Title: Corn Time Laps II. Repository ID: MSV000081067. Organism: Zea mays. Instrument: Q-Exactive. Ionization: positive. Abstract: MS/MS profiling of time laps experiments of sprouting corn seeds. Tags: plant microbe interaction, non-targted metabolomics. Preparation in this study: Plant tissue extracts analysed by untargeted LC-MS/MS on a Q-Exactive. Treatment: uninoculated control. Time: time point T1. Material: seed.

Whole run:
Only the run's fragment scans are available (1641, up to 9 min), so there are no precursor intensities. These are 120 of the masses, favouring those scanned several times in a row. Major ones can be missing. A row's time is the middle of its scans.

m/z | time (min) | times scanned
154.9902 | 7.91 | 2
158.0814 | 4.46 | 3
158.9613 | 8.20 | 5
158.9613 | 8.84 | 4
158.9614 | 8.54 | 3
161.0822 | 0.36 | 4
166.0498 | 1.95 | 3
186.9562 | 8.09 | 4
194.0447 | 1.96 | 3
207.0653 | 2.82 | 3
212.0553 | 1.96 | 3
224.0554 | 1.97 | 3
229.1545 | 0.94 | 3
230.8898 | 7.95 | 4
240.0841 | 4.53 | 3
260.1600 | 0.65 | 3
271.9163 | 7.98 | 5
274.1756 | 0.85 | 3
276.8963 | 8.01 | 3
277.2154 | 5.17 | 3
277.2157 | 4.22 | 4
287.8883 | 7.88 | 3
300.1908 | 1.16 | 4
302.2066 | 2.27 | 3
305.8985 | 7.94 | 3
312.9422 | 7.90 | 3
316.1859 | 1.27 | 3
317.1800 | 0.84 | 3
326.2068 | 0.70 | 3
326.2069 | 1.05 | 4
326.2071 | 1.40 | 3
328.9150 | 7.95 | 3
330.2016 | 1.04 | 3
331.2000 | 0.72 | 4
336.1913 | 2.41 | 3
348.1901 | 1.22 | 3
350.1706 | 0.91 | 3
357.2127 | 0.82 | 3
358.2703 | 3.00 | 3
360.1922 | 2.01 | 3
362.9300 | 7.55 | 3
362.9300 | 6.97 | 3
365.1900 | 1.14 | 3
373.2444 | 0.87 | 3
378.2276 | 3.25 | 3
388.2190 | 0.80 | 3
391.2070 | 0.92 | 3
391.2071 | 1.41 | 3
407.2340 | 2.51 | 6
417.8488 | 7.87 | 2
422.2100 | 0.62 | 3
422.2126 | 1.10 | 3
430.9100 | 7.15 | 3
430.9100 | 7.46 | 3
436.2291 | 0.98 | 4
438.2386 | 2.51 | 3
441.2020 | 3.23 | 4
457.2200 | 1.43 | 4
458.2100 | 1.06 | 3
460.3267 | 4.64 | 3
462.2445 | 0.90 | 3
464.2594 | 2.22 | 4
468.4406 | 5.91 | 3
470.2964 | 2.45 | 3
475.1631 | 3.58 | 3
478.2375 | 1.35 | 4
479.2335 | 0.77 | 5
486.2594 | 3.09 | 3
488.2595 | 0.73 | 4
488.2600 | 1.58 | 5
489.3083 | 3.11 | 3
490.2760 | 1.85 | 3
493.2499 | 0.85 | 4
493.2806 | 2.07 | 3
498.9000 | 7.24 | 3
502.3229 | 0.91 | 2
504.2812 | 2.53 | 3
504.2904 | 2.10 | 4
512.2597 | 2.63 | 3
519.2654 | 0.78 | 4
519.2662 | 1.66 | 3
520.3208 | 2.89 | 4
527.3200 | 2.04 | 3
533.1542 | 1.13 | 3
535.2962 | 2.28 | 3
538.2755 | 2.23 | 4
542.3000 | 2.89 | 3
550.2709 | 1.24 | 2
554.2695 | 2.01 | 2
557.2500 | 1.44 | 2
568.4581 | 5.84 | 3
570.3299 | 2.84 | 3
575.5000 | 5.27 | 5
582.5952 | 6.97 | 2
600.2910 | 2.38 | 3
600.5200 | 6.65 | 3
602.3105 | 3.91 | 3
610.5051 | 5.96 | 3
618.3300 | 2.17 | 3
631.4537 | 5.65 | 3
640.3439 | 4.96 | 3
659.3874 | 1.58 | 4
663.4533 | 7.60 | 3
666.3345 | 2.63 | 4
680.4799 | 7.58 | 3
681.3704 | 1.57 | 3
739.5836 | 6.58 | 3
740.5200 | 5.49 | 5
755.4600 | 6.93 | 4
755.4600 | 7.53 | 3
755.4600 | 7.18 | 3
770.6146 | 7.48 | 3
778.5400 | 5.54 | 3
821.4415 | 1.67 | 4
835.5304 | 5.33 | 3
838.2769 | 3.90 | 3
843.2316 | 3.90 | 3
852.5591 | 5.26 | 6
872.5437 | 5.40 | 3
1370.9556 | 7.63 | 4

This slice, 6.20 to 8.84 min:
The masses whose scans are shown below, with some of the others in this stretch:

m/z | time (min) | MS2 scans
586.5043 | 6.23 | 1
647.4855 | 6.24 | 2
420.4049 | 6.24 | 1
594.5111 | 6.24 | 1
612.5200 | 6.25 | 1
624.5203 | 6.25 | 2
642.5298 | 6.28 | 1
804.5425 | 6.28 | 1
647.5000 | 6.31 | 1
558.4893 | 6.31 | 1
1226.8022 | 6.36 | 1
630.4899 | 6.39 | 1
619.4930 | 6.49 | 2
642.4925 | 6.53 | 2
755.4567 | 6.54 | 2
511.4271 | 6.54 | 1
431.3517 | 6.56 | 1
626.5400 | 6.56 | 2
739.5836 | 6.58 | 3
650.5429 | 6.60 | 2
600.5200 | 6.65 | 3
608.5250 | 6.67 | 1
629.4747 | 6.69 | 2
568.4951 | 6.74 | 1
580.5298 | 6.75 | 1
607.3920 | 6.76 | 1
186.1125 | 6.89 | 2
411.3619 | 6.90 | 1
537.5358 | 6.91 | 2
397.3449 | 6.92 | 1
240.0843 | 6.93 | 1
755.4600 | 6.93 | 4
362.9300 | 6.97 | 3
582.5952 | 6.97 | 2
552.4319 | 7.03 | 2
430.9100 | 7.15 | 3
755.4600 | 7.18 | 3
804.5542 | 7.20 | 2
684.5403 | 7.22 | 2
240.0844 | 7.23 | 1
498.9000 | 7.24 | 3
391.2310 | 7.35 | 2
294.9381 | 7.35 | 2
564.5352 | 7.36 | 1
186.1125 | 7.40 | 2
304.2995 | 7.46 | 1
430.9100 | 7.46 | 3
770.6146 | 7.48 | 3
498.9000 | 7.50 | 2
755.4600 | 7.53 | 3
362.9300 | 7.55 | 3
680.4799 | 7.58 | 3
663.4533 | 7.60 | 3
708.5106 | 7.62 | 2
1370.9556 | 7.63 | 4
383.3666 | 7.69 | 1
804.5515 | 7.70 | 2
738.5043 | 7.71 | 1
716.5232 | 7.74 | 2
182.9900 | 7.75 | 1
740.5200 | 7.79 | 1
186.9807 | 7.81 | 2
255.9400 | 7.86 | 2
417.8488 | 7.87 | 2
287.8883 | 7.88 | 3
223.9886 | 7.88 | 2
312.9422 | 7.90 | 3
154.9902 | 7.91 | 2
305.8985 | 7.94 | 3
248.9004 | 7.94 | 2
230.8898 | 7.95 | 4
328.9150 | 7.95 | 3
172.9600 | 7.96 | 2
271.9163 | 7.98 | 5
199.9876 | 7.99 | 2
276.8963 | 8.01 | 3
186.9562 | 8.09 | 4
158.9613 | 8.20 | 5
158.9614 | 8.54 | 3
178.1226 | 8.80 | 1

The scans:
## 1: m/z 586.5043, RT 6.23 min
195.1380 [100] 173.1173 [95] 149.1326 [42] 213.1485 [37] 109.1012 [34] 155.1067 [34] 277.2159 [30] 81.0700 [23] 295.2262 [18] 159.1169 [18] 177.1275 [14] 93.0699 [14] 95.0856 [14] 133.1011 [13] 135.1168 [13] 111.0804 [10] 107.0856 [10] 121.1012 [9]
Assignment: Likely formula C34H64O6 ([M+NH4]+, ion C34H68NO6+). A better scan would help confirm this.
Peak formulas, by exact mass:
  295.2262 C18H31O3+
  277.2159 C18H29O2+
  213.1485 C12H21O3+
  195.1380 C12H19O2+
  177.1275 C12H17O+
  173.1173 C9H17O3+
  159.1169 C12H15+
  155.1067 C9H15O2+
  149.1326 C11H17+
  135.1168 C10H15+
  133.1011 C10H13+
  121.1012 C9H13+
  111.0804 C7H11O+
  109.1012 C8H13+
  107.0856 C8H11+
  95.0856 C7H11+
  93.0699 C7H9+
  81.0700 C6H9+

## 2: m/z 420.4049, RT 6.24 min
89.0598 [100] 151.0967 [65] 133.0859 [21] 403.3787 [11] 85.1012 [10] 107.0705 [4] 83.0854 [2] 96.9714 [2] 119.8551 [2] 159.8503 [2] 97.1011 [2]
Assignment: [M+NH4]+ of C24H50O4; a weak lead is 2-[2-(2-octadecoxyethoxy)ethoxy]ethanol, CCCCCCCCCCCCCCCCCCOCCOCCOCCO or something close to it.
Peak formulas, by exact mass:
  403.3787 C24H51O4+ loss of NH3
  151.0967 C6H15O4+
  85.1012 C6H13+

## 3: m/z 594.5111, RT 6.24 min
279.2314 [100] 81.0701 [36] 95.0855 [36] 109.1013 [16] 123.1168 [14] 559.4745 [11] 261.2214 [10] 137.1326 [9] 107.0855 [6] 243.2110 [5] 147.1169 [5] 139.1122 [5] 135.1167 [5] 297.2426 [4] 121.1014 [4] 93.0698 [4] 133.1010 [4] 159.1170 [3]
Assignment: Ion formula probably C36H68NO5+.
Peak formulas, by exact mass:
  559.4745 C36H63O4+ loss of H2O + NH3
  297.2426 C18H33O3+
  279.2314 C18H31O2+
  261.2214 C18H29O+
  243.2110 C18H27+
  147.1169 C11H15+
  139.1122 C9H15O+
  137.1326 C10H17+
  135.1167 C10H15+
  123.1168 C9H15+
  121.1014 C9H13+
  109.1013 C8H13+
  107.0855 C8H11+
  95.0855 C7H11+
  81.0701 C6H9+

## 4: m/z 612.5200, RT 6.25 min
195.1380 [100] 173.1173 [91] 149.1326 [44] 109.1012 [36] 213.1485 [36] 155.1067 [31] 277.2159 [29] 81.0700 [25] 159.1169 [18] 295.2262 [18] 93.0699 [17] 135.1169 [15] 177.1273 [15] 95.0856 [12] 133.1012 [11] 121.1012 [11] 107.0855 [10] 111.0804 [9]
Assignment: Ion formula probably C36H70NO6+.
Peak formulas, by exact mass:
  295.2262 C18H31O3+
  277.2159 C18H29O2+
  213.1485 C12H21O3+
  195.1380 C12H19O2+
  177.1273 C12H17O+
  173.1173 C9H17O3+
  159.1169 C12H15+
  155.1067 C9H15O2+
  149.1326 C11H17+
  135.1169 C10H15+
  133.1012 C10H13+
  121.1012 C9H13+
  111.0804 C7H11O+
  109.1012 C8H13+
  107.0855 C8H11+
  95.0856 C7H11+
  93.0699 C7H9+
  81.0700 C6H9+

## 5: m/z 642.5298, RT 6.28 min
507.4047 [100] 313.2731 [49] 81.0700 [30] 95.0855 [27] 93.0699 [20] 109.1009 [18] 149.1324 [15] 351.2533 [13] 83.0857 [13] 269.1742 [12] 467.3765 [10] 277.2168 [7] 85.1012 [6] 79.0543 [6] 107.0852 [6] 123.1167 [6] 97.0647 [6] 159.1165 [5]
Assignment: Ion formula probably C37H72NO7+.
Peak formulas, by exact mass:
  351.2533 C21H35O4+
  313.2731 C19H37O3+
  277.2168 C18H29O2+
  269.1742 C15H25O4+
  159.1165 C12H15+
  149.1324 C11H17+
  123.1167 C9H15+
  109.1009 C8H13+
  107.0852 C8H11+
  97.0647 C6H9O+
  95.0855 C7H11+
  93.0699 C7H9+
  85.1012 C6H13+
  83.0857 C6H11+
  81.0700 C6H9+
  79.0543 C6H7+

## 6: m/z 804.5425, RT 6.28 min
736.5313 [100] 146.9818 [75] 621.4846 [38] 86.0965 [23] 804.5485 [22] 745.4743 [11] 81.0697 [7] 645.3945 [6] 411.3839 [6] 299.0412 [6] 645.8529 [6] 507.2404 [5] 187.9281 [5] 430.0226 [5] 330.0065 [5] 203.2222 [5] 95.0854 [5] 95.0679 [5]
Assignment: Fragments with one fitting formula: 86.0965 C5H12N+, 81.0697 C6H9+. Formula: undetermined. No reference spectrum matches.

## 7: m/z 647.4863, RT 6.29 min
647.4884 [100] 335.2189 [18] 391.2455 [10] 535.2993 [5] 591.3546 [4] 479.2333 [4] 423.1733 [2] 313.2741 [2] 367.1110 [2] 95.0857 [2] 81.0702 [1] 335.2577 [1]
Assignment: Ion formula probably C37H68NaO7+. A better scan would help confirm this.
Peak formulas, by exact mass:
  647.4884 C37H68NaO7+ (precursor)
  391.2455 C21H36NaO5+
  335.2189 C18H32NaO4+
  313.2741 C19H37O3+
  95.0857 C7H11+
  81.0702 C6H9+

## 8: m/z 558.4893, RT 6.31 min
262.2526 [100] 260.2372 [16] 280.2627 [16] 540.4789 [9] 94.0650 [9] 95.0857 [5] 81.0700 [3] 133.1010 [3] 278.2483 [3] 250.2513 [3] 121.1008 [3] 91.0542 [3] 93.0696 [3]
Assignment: Likely formula C36H63NO3 ([M+H]+, ion C36H64NO3+).
Peak formulas, by exact mass:
  540.4789 C36H62NO2+ loss of H2O
  280.2627 C18H34NO+
  262.2526 C18H32N+
  260.2372 C18H30N+
  95.0857 C7H11+
  94.0650 C6H8N+

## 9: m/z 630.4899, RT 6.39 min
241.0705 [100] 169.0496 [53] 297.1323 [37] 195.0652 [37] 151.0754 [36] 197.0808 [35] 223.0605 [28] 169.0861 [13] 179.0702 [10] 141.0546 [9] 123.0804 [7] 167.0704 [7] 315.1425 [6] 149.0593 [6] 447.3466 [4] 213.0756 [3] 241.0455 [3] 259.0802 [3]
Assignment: Likely formula C35H64O8 ([M+NH4]+, ion C35H68NO8+).
Peak formulas, by exact mass:
  315.1425 C15H23O7+
  297.1323 C15H21O6+
  241.0705 C11H13O6+
  223.0605 C11H11O5+
  197.0808 C10H13O4+
  195.0652 C10H11O4+
  179.0702 C10H11O3+
  169.0861 C9H13O3+
  169.0496 C8H9O4+
  167.0704 C9H11O3+
  151.0754 C9H11O2+
  149.0593 C9H9O2+
  141.0546 C7H9O3+
  123.0804 C8H11O+

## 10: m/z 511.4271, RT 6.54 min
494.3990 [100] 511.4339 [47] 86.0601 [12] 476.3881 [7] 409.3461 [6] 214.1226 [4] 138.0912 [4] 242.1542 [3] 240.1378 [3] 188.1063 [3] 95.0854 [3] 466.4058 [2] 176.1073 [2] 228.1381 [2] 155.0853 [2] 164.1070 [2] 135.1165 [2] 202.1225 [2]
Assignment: Ion formula probably C33H55N2O2+.
Peak formulas, by exact mass:
  494.3990 C33H52NO2+ loss of NH3
  476.3881 C33H50NO+ loss of H2O + NH3
  409.3461 C29H45O+
  214.1226 C14H16NO+
  138.0912 C8H12NO+
  86.0601 C4H8NO+

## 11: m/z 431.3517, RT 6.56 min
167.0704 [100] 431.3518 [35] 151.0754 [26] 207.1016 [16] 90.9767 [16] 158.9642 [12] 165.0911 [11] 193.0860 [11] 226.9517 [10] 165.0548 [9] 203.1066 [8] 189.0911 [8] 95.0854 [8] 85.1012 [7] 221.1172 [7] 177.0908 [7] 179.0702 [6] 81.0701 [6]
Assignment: Composition C28H47O3+; not identified further.
Peak formulas, by exact mass:
  431.3518 C28H47O3+ (precursor)
  221.1172 C13H17O3+
  207.1016 C12H15O3+
  203.1066 C13H15O2+
  193.0860 C11H13O3+
  189.0911 C12H13O2+
  179.0702 C10H11O3+
  177.0908 C11H13O2+
  167.0704 C9H11O3+
  165.0911 C10H13O2+
  165.0548 C9H9O3+
  151.0754 C9H11O2+
  95.0854 C7H11+
  85.1012 C6H13+
  81.0701 C6H9+

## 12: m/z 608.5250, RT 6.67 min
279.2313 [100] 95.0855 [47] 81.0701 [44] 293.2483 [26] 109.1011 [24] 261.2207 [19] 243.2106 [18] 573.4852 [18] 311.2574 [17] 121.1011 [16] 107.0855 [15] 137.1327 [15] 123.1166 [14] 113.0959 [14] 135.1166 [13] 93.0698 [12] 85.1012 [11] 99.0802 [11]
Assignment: Likely formula C37H66O5 ([M+NH4]+, ion C37H70NO5+).
Peak formulas, by exact mass:
  573.4852 C37H65O4+ loss of H2O + NH3
  311.2574 C19H35O3+
  293.2483 C19H33O2+
  279.2313 C18H31O2+
  261.2207 C18H29O+
  243.2106 C18H27+
  137.1327 C10H17+
  135.1166 C10H15+
  123.1166 C9H15+
  121.1011 C9H13+
  113.0959 C7H13O+
  109.1011 C8H13+
  107.0855 C8H11+
  99.0802 C6H11O+
  95.0855 C7H11+
  93.0698 C7H9+
  85.1012 C6H13+
  81.0701 C6H9+

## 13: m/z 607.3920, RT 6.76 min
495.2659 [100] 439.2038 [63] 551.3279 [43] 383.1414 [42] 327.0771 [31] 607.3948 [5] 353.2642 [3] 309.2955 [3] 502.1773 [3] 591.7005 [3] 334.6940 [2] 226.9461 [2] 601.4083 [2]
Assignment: Likely formula C38H55O4P ([M+H]+, ion C38H56O4P+). Likely class: Organic phosphoric acids and derivatives.
Possible structures for C38H55O4P [M+H]+ (probability):
  CC(C)(C)c1ccc(OP(=O)(Oc2ccc(C(C)(C)C)cc2C(C)(C)C)Oc2ccc(C(C)(C)C)cc2C(C)(C)C)cc1 (in silico), p=0.15
  (2-tert-butylphenyl) bis(2,4-ditert-butylphenyl) phosphate, CC(C)(C)c1ccc(OP(=O)(Oc2ccccc2C(C)(C)C)Oc2ccc(C(C)(C)C)cc2C(C)(C)C)c(C(C)(C)C)c1, p=0.14
  something else, p=0.71
Peak formulas, by exact mass:
  607.3948 C38H56O4P+ (precursor)
  551.3279 C34H48O4P+ loss of C4H8
  495.2659 C30H40O4P+
  439.2038 C26H32O4P+
  383.1414 C22H24O4P+
  327.0771 C18H16O4P+

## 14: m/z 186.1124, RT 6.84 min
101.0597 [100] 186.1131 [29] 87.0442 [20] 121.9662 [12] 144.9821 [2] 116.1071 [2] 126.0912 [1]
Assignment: Composition C9H16NO3+; not identified further.
Peak formulas, by exact mass:
  186.1131 C9H16NO3+ (precursor)
  101.0597 C5H9O2+ loss of C4H7NO
  87.0442 C4H7O2+ loss of C5H9NO

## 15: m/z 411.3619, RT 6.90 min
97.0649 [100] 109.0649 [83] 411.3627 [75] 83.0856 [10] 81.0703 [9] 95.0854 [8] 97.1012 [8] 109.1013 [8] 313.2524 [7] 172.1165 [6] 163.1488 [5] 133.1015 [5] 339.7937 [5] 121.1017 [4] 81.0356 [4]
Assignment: Likely formula C29H46O ([M+H]+, ion C29H47O+).
Possible structures for C29H46O [M+H]+ (probability):
  Stigmasta-4,22-dien-3-one, CCC(C=CC(C)C1CCC2C3CCC4=CC(=O)CCC4(C)C3CCC12C)C(C)C, p=0.21
  C=C(CCC(C)C1CCC2C3CCC4=CC(=O)CCC4(C)C3CCC12C)C(C)CC, p=0.03
  something else, p=0.76
Peak formulas, by exact mass:
  411.3627 C29H47O+ (precursor)
  313.2524 C22H33O+ loss of C7H14
  163.1488 C12H19+
  133.1015 C10H13+
  121.1017 C9H13+
  109.1013 C8H13+
  109.0649 C7H9O+
  97.1012 C7H13+
  97.0649 C6H9O+
  95.0854 C7H11+
  83.0856 C6H11+
  81.0703 C6H9+

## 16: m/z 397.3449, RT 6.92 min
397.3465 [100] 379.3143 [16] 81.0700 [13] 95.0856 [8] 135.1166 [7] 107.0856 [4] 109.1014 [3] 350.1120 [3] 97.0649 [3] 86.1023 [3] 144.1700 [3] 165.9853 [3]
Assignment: Ion formula probably C28H45O+. Likely class: Steroids and steroid derivatives. A better scan would help confirm this.
Peak formulas, by exact mass:
  397.3465 C28H45O+ (precursor)
  135.1166 C10H15+
  109.1014 C8H13+
  107.0856 C8H11+
  97.0649 C6H9O+
  95.0856 C7H11+
  81.0700 C6H9+

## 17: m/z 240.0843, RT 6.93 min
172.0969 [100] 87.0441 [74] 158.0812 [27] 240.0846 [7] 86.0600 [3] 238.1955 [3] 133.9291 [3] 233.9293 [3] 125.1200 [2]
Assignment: Likely formula C9H15NO5 ([M+Na]+, ion C9H15NNaO5+). Likely class: Carboxylic acids and derivatives. This ion alone may not settle the call.
Peak formulas, by exact mass:
  240.0846 C9H15NNaO5+ (precursor)
  172.0969 C8H14NO3+ loss of CHNaO2
  158.0812 C7H12NO3+ loss of C2H3NaO2
  87.0441 C4H7O2+

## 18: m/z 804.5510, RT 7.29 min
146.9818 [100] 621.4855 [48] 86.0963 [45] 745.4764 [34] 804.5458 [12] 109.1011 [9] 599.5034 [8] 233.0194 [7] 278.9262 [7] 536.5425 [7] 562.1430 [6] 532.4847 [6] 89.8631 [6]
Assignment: Likely formula C44H80NO8P ([M+Na]+, ion C44H80NNaO8P+).
Peak formulas, by exact mass:
  804.5458 C44H80NNaO8P+ (precursor)
  745.4764 C41H71NaO8P+ loss of C3H9N
  536.5425 C35H70NO2+
  146.9818 C2H5NaO4P+
  109.1011 C8H13+
  86.0963 C5H12N+

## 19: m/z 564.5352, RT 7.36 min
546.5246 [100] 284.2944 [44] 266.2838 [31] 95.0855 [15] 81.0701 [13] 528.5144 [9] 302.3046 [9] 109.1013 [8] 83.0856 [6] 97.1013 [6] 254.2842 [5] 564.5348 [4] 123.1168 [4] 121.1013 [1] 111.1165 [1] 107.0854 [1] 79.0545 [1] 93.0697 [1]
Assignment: Composition C36H70NO3+; not identified further. Likely class: Sphingolipids.
Peak formulas, by exact mass:
  564.5348 C36H70NO3+ (precursor)
  546.5246 C36H68NO2+ loss of H2O
  528.5144 C36H66NO+ loss of 2 H2O
  302.3046 C18H40NO2+
  284.2944 C18H38NO+
  266.2838 C18H36N+
  254.2842 C17H36N+
  109.1013 C8H13+
  97.1013 C7H13+
  95.0855 C7H11+
  83.0856 C6H11+
  81.0701 C6H9+

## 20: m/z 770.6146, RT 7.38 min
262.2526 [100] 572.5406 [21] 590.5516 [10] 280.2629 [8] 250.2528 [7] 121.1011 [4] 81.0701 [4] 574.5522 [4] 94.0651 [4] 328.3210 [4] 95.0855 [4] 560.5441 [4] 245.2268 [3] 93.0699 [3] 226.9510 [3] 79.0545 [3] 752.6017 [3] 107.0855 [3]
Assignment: Lipid HexCer 38:2;O3 (C44H83NO9, [M+H]+); chains and positions are not fixed.
Peak formulas, by exact mass:
  590.5516 C38H72NO3+
  574.5522 C38H72NO2+
  572.5406 C38H70NO2+
  328.3210 C20H42NO2+
  280.2629 C18H34NO+
  262.2526 C18H32N+
  250.2528 C17H32N+
  121.1011 C9H13+
  94.0651 C6H8N+
  81.0701 C6H9+

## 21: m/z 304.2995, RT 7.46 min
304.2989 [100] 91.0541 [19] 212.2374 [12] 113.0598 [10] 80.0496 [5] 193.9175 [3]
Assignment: Composition C21H38N+; not identified further. Likely class: Benzene and substituted derivatives.
Peak formulas, by exact mass:
  304.2989 C21H38N+ (precursor)
  212.2374 C14H30N+ loss of C7H8
  91.0541 C7H7+
  80.0496 C5H6N+

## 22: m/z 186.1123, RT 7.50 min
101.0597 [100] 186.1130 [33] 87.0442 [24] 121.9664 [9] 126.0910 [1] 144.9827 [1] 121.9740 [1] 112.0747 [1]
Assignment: Composition C9H16NO3+; not identified further.
Peak formulas, by exact mass:
  186.1130 C9H16NO3+ (precursor)
  101.0597 C5H9O2+ loss of C4H7NO
  87.0442 C4H7O2+ loss of C5H9NO

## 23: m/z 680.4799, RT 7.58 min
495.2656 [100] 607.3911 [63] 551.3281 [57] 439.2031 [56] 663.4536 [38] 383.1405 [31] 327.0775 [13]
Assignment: [M+NH4]+ of C42H63O4P: Tris(2,4-di-tert-butylphenyl)phosphate, CC(C)(C)c1ccc(OP(=O)(Oc2ccc(C(C)(C)C)cc2C(C)(C)C)Oc2ccc(C(C)(C)C)cc2C(C)(C)C)c(C(C)(C)C)c1, or an isomer much like it.
Possible structures for C42H63O4P [M+NH4]+ (probability):
  Tris(2,4-di-tert-butylphenyl)phosphate, CC(C)(C)c1ccc(OP(=O)(Oc2ccc(C(C)(C)C)cc2C(C)(C)C)Oc2ccc(C(C)(C)C)cc2C(C)(C)C)c(C(C)(C)C)c1, p=0.42
  something else, p=0.58
Peak formulas, by exact mass:
  663.4536 C42H64O4P+ loss of NH3
  607.3911 C38H56O4P+ loss of C4H11N
  551.3281 C34H48O4P+
  495.2656 C30H40O4P+
  439.2031 C26H32O4P+
  383.1405 C22H24O4P+
  327.0775 C18H16O4P+

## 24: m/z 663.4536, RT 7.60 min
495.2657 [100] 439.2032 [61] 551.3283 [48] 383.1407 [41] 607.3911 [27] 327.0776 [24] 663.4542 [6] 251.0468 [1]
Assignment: Comes out with scan 23, and the two masses fit one molecule, C42H63O4P, as [M+NH4]+ there and [M+H]+ here. Tris(2,4-di-tert-butylphenyl)phosphate, C42H63O4P, [M+H]+, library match (level 2). SMILES CC(C)(C)c1ccc(OP(=O)(Oc2ccc(C(C)(C)C)cc2C(C)(C)C)Oc2ccc(C(C)(C)C)cc2C(C)(C)C)c(C(C)(C)C)c1.
Peak formulas, by exact mass:
  663.4542 C42H64O4P+ (precursor)
  607.3911 C38H56O4P+ loss of C4H8
  551.3283 C34H48O4P+
  495.2657 C30H40O4P+
  439.2032 C26H32O4P+
  383.1407 C22H24O4P+

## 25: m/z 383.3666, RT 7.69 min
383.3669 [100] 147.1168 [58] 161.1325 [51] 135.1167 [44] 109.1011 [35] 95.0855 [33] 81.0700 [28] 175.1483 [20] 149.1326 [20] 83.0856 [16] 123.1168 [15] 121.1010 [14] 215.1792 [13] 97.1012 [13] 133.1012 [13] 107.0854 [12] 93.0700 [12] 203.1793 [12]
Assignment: Composition C28H47+; not identified further.
Possible structures (probability):
  Campesterol, CC(C)C(C)CCC(C)C1CCC2C3CC=C4CC(O)CCC4(C)C3CCC12C as [M+H-H2O]+, p=0.26
  6alpha-hydroxycampestanol, CC(C)C(C)CCC(C)C1CCC2C3CC(O)C4CC(O)CCC4(C)C3CCC12C as [M+H-2H2O]+, p=0.04
  something else, p=0.70
Peak formulas, by exact mass:
  383.3669 C28H47+ (precursor)
  215.1792 C16H23+
  203.1793 C15H23+
  175.1483 C13H19+
  161.1325 C12H17+
  149.1326 C11H17+
  147.1168 C11H15+
  135.1167 C10H15+
  133.1012 C10H13+
  123.1168 C9H15+
  121.1010 C9H13+
  109.1011 C8H13+
  107.0854 C8H11+
  97.1012 C7H13+
  95.0855 C7H11+
  93.0700 C7H9+
  83.0856 C6H11+
  81.0700 C6H9+

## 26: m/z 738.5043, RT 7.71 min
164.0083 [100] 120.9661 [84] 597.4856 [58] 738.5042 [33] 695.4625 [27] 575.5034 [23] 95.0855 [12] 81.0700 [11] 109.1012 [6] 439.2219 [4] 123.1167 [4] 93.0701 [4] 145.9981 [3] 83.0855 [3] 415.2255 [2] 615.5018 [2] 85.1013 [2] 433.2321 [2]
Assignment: Likely formula C39H74NO8P ([M+Na]+, ion C39H74NNaO8P+).
Peak formulas, by exact mass:
  738.5042 C39H74NNaO8P+ (precursor)
  695.4625 C37H69NaO8P+ loss of C2H5N
  164.0083 C2H8NNaO4P+
  109.1012 C8H13+
  95.0855 C7H11+
  81.0700 C6H9+

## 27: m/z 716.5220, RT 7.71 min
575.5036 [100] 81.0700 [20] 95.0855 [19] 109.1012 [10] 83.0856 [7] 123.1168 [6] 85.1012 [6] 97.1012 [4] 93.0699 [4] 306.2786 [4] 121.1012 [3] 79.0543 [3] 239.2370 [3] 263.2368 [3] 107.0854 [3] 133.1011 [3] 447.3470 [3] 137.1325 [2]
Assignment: Level 3: PE 34:2 | C39H74NO8P | [M+H]+.
Peak formulas, by exact mass:
  575.5036 C37H67O4+
  123.1168 C9H15+
  109.1012 C8H13+
  97.1012 C7H13+
  95.0855 C7H11+
  85.1012 C6H13+
  83.0856 C6H11+
  81.0700 C6H9+

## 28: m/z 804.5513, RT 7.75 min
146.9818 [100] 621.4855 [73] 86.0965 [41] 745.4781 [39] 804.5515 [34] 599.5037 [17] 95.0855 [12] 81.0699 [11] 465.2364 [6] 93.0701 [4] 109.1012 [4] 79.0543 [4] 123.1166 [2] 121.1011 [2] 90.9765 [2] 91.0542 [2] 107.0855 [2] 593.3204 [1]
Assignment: Composition C44H80NNaO8P+; not identified further.
Peak formulas, by exact mass:
  804.5515 C44H80NNaO8P+ (precursor)
  745.4781 C41H71NaO8P+ loss of C3H9N
  465.2364 C23H39NaO6P+
  146.9818 C2H5NaO4P+
  109.1012 C8H13+
  95.0855 C7H11+
  93.0701 C7H9+
  86.0965 C5H12N+
  81.0699 C6H9+

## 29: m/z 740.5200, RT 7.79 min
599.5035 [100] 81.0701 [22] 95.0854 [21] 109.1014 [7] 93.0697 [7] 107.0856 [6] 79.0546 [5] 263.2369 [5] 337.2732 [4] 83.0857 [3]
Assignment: [M+H]+ of PE 36:4, C41H74NO8P (rule-based lipid annotation).
Peak formulas, by exact mass:
  599.5035 C39H67O4+
  337.2732 C21H37O3+
  263.2369 C18H31O+
  109.1014 C8H13+
  107.0856 C8H11+
  95.0854 C7H11+
  93.0697 C7H9+
  81.0701 C6H9+
  79.0546 C6H7+

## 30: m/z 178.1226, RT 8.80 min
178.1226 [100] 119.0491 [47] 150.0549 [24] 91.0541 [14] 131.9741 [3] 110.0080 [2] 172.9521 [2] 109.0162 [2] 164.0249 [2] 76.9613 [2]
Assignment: Composition C11H16NO+; not identified further.
Possible structures for C11H16NO [M]+ (probability):
  [(E)-2-(4-hydroxyphenyl)ethenyl]-trimethylazanium, C[N+](C)(C)C=Cc1ccc(O)cc1, p=0.12
  trimethyl(phenacyl)azanium, C[N+](C)(C)CC(=O)c1ccccc1, p=0.10
  trimethyl-(4-methylbenzoyl)azanium, Cc1ccc(C(=O)[N+](C)(C)C)cc1, p=0.06
  (2-formylphenyl)methyl-trimethylazanium, C[N+](C)(C)Cc1ccccc1C=O, p=0.05
  something else, p=0.67
Peak formulas, by exact mass:
  178.1226 C11H16NO+ (precursor)
  119.0491 C8H7O+ loss of C3H9N
  91.0541 C7H7+ loss of C4H9NO

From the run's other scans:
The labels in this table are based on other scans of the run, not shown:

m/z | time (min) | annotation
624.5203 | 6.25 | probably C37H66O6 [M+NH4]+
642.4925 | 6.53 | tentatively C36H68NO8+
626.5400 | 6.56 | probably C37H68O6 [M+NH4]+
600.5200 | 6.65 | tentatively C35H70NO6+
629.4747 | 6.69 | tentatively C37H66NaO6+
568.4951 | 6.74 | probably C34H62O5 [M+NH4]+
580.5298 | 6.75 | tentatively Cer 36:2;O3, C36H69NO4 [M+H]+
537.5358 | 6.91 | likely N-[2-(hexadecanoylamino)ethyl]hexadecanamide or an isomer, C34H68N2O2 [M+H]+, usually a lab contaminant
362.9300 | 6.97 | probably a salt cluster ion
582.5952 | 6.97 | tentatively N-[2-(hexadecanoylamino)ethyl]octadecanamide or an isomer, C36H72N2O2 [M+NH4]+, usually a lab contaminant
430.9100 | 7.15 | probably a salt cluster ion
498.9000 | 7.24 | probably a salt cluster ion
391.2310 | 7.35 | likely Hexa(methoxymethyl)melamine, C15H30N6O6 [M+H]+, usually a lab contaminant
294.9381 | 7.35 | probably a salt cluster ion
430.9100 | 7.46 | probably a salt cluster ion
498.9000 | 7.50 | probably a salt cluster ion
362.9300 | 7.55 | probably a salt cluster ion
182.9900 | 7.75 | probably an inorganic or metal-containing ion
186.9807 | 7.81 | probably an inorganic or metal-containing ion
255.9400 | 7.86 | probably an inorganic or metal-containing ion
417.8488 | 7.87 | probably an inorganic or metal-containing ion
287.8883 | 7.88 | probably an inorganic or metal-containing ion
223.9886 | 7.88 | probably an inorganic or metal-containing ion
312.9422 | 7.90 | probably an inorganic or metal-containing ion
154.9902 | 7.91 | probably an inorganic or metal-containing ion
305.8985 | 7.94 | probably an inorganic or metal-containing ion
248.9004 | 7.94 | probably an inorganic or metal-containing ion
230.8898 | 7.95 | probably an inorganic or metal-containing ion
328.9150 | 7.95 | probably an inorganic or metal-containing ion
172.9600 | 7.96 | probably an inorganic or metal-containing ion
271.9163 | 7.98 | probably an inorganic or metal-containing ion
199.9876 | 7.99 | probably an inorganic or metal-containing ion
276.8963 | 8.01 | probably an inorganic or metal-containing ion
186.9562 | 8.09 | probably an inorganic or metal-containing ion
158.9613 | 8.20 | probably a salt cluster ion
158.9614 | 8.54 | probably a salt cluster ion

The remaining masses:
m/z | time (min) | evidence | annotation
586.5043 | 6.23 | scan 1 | probably C34H64O6 [M+NH4]+
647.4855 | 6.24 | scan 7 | tentatively C37H68NaO7+
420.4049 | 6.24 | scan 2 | tentatively 2-[2-(2-octadecoxyethoxy)ethoxy]ethanol or an isomer, C24H50O4 [M+NH4]+, usually a lab contaminant
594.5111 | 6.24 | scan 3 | tentatively C36H68NO5+
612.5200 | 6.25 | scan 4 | tentatively C36H70NO6+
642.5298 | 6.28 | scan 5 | tentatively C37H72NO7+
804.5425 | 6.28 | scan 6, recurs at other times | unknown (perhaps background, or a peak's tail)
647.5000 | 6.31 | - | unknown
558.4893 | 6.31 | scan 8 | probably C36H63NO3 [M+H]+
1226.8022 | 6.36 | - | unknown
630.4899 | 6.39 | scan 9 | probably C35H64O8 [M+NH4]+
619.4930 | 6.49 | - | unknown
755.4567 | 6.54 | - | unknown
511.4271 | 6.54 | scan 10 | tentatively C33H55N2O2+
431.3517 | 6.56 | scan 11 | C28H47O3+
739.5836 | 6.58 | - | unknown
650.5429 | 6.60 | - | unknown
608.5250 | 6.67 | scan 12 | probably C37H66O5 [M+NH4]+
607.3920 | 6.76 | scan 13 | probably C38H55O4P [M+H]+
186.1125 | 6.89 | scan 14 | C9H16NO3+
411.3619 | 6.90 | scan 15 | probably C29H46O [M+H]+
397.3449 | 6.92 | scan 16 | tentatively C28H45O+
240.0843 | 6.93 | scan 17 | probably C9H15NO5 [M+Na]+
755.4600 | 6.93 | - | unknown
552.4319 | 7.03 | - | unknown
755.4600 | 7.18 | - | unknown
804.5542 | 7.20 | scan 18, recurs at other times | probably C44H80NO8P [M+Na]+ (perhaps background, or a peak's tail)
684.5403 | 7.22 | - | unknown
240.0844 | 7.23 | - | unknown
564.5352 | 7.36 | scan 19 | C36H70NO3+
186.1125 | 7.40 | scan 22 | C9H16NO3+
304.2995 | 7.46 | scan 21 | C21H38N+
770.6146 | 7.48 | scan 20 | HexCer 38:2;O3, C44H83NO9 [M+H]+
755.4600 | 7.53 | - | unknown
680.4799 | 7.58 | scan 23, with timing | probably [M+NH4]+ of the molecule that gives 663.4533 (putatively Tris(2,4-di-tert-butylphenyl)phosphate), usually a lab contaminant
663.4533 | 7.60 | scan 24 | putatively Tris(2,4-di-tert-butylphenyl)phosphate, C42H63O4P [M+H]+, usually a lab contaminant
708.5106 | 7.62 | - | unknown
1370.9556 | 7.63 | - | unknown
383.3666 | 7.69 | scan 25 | C28H47+
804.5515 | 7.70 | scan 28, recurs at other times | C44H80NNaO8P+ (perhaps background, or a peak's tail)
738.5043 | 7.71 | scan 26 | probably C39H74NO8P [M+Na]+
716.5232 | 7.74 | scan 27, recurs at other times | PE 34:2, C39H74NO8P [M+H]+ (perhaps background, or a peak's tail)
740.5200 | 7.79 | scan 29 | PE 36:4, C41H74NO8P [M+H]+
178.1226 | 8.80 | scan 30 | C11H16NO+

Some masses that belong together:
- At 7.60 min, 2 masses probably come from one molecule, putatively Tris(2,4-di-tert-butylphenyl)phosphate (C42H63O4P), usually a lab contaminant: 663.4533 [M+H]+ and 680.4799 [M+NH4]+.